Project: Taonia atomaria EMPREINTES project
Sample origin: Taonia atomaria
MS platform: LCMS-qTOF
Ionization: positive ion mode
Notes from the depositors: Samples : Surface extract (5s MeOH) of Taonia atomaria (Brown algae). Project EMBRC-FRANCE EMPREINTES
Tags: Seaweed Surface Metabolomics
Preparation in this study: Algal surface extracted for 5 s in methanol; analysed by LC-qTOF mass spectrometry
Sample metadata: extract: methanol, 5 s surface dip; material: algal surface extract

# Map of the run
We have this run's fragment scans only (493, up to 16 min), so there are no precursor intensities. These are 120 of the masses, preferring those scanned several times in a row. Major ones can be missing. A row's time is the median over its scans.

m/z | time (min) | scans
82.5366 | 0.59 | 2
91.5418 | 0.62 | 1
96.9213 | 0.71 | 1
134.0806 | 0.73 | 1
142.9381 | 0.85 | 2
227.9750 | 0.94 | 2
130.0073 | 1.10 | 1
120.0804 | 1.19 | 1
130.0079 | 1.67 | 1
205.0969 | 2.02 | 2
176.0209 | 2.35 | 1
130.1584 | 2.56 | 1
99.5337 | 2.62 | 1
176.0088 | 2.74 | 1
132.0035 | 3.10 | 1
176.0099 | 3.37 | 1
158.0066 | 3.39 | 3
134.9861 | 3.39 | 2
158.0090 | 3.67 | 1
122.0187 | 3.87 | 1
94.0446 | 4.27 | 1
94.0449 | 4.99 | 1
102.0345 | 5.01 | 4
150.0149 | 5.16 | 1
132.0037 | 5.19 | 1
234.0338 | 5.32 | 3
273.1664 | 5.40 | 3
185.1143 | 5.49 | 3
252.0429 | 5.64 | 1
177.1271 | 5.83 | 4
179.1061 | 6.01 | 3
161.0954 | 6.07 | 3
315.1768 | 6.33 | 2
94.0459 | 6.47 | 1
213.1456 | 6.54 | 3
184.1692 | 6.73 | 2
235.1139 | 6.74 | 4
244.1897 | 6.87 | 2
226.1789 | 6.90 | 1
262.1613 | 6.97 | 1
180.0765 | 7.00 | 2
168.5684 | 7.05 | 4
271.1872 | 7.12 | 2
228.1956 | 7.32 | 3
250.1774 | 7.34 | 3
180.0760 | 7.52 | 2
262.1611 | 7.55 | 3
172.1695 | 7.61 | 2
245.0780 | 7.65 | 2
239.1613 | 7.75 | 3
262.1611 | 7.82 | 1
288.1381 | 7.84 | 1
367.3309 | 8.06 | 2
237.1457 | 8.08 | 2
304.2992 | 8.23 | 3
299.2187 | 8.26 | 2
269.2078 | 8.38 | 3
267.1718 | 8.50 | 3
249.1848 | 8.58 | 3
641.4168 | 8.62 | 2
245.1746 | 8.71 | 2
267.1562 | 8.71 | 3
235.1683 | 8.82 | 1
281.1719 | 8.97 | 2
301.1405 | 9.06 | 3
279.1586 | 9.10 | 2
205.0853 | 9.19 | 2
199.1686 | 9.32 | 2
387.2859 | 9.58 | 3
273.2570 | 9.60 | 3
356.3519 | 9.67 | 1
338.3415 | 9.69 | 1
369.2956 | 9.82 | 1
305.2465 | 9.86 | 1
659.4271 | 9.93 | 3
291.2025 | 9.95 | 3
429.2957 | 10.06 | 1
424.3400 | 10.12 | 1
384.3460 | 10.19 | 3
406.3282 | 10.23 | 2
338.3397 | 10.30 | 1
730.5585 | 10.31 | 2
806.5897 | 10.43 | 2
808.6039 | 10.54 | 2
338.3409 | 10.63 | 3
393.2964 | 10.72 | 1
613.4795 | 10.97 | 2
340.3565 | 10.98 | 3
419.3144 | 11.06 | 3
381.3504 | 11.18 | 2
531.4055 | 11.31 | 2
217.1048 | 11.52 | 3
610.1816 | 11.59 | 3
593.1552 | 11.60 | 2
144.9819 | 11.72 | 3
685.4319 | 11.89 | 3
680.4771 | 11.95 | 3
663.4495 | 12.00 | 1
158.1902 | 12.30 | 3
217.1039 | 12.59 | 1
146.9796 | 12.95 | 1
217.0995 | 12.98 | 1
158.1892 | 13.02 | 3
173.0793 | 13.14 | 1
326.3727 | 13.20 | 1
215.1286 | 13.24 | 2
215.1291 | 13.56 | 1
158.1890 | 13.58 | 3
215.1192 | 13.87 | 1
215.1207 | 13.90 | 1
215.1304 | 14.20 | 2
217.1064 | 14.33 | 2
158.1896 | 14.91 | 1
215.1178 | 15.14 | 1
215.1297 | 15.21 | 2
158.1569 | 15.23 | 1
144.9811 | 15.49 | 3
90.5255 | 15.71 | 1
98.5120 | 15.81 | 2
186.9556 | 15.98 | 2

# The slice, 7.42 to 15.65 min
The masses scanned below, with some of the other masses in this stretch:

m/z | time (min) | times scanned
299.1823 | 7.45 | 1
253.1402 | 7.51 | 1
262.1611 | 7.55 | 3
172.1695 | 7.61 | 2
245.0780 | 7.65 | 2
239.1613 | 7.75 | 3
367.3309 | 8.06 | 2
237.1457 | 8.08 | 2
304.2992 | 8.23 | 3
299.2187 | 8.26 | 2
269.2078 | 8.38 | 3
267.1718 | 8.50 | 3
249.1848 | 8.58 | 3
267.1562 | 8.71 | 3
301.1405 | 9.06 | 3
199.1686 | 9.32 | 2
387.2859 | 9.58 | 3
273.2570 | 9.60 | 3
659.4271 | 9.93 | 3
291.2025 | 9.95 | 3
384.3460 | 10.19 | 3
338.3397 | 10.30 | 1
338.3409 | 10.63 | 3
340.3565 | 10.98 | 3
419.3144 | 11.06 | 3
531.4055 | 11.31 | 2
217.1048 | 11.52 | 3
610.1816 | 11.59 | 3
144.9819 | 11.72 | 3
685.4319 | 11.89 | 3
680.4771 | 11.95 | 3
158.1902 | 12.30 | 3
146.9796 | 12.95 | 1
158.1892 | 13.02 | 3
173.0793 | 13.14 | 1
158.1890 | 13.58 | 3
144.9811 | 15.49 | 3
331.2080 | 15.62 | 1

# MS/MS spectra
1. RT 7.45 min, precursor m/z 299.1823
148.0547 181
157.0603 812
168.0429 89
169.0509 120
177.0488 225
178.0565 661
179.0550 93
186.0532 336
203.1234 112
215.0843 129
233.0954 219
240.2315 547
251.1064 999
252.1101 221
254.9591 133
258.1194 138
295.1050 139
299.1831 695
No annotation.

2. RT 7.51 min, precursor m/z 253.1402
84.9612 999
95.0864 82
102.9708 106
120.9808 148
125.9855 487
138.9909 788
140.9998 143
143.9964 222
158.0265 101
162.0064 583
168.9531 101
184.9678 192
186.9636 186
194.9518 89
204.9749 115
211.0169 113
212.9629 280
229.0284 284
Small ions: 95.0864 C7H11+.

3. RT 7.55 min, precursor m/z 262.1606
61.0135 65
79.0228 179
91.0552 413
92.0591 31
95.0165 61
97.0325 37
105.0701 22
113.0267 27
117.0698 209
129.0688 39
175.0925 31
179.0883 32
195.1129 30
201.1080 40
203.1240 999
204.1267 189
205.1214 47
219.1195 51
Small ions: 117.0698 C9H9+, 91.0552 C7H7+. Commonly read as 91.0552 (benzyl or tropylium), though other structures fit.

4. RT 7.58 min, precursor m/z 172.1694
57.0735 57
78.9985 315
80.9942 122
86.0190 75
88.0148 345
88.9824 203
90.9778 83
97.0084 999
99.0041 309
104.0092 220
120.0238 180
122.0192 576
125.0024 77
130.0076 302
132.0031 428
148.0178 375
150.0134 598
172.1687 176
Ion formula probably C10H22NO+. Some main peaks are unassigned, so the spectrum may be mixed.

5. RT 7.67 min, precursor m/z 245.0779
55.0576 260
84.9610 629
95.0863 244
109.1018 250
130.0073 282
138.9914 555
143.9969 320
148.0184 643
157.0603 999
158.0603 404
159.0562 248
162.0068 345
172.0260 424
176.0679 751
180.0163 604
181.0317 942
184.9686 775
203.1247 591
Ion formula probably C12H14NaO4+. Some main peaks are unassigned, so the spectrum may be mixed.

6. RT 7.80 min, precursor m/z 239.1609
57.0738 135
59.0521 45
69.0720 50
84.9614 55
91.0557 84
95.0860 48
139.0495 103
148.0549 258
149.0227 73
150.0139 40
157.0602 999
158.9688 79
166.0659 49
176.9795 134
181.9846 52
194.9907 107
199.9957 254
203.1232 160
Ion formula probably C14H23O3+. This spectrum alone may not be enough to confirm it. Some main peaks are unassigned, so the spectrum may be mixed.

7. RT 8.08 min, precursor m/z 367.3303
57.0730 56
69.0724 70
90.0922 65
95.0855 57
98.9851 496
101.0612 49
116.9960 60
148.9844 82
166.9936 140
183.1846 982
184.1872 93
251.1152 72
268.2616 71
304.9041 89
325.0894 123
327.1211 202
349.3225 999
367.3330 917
Mass differences fit H2O to 349.3225. Small ions: 95.0855 C7H11+, 90.0922 C4H12NO+.

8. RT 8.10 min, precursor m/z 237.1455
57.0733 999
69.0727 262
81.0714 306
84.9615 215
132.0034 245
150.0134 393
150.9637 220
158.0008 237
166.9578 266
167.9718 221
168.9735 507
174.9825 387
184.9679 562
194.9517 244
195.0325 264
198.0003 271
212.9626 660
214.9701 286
Ion formula probably C12H22NaO3+. This spectrum alone may not be enough to confirm it. Some main peaks are unassigned, so the spectrum may be mixed.

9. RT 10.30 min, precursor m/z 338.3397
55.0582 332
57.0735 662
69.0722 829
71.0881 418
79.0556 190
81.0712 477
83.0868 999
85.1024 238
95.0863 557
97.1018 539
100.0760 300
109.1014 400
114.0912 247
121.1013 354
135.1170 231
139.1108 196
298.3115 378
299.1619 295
Likely the lipid FA 22:1 amide (C22H43NO, [M+H]+). This scan alone may not settle the call. (p = 0.84).
Assigned peaks: 298.3115 C19H40NO+ loss of C3H4; 139.1108 C9H15O+; 135.1170 C10H15+; 121.1013 C9H13+; 114.0912 C6H12NO+; 109.1014 C8H13+; 100.0760 C5H10NO+; 97.1018 C7H13+; 95.0863 C7H11+; 85.1024 C6H13+; 83.0868 C6H11+; 81.0712 C6H9+

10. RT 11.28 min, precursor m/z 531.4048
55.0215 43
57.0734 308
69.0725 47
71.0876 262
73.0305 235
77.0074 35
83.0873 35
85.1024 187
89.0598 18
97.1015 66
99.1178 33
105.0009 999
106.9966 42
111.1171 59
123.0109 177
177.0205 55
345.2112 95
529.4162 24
Likely CCCCCCCCCCCCOC(=O)CCSCCC(=O)OCCCCCCC(O)CCCCC or a close isomer (C30H58O5S, [M+H]+). (p = 0.86). Likely class: Carboxylic acids and derivatives.
Assigned peaks: 345.2112 C18H33O4S+; 177.0205 C6H9O4S+; 123.0109 C3H7O3S+; 111.1171 C8H15+; 106.9966 C2H3O5+; 105.0009 C3H5O2S+; 97.1015 C7H13+; 85.1024 C6H13+

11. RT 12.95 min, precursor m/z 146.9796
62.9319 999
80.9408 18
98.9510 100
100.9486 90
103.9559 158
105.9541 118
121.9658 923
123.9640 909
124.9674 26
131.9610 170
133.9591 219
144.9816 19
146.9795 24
Reads as inorganic or metal-containing ion. (p = 0.80)

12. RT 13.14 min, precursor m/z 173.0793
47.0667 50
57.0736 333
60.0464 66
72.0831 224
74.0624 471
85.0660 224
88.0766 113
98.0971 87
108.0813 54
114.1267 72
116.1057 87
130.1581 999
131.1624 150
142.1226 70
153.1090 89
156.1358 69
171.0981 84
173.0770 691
Small ions: 108.0813 C7H10N+.

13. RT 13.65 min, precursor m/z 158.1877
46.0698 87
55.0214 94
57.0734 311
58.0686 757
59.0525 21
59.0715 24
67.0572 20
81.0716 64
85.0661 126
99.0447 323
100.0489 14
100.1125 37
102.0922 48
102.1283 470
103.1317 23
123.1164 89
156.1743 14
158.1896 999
Not annotated.

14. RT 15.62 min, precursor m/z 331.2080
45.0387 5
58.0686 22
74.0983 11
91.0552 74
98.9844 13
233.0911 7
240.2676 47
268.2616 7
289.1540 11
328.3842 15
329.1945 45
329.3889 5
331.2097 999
Ion formula probably C13H27N6O4+. This spectrum alone may not be enough to confirm it.

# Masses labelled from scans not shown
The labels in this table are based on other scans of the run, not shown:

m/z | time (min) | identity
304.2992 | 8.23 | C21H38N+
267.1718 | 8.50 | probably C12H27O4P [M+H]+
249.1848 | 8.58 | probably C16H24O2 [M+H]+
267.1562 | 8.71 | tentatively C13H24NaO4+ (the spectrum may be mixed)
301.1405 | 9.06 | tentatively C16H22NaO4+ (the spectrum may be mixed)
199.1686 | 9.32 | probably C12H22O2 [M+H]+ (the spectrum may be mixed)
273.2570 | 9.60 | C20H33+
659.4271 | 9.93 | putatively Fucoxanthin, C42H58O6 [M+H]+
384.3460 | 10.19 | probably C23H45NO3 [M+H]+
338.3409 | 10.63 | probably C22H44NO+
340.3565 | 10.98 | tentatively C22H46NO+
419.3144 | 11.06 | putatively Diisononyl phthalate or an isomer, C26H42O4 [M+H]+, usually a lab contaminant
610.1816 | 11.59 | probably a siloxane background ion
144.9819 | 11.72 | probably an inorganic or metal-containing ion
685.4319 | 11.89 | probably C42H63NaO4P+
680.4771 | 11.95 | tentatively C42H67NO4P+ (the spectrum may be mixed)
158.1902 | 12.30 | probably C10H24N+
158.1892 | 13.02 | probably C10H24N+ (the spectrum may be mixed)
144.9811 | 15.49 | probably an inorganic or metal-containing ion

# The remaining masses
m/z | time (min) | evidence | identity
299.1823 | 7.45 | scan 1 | unassigned
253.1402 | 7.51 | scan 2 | unassigned
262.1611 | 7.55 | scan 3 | unassigned
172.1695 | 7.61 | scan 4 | tentatively C10H22NO+ (the spectrum may be mixed)
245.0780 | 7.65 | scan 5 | tentatively C12H14NaO4+ (the spectrum may be mixed)
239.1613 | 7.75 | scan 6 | tentatively C14H23O3+ (the spectrum may be mixed)
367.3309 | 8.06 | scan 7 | unassigned
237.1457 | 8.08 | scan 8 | tentatively C12H22NaO3+ (the spectrum may be mixed)
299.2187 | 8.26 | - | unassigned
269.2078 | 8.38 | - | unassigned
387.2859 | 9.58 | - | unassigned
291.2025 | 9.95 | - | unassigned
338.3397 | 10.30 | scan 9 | likely FA 22:1 amide, C22H43NO [M+H]+, usually a lab contaminant
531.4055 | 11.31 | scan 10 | likely CCCCCCCCCCCCOC(=O)CCSCCC(=O)OCCCCCCC(O)CCCCC or an isomer, C30H58O5S [M+H]+, usually a lab contaminant
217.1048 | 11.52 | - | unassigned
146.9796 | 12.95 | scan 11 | probably an inorganic or metal-containing ion
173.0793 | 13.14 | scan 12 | unassigned
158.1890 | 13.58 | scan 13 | unassigned
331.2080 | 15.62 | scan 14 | tentatively C13H27N6O4+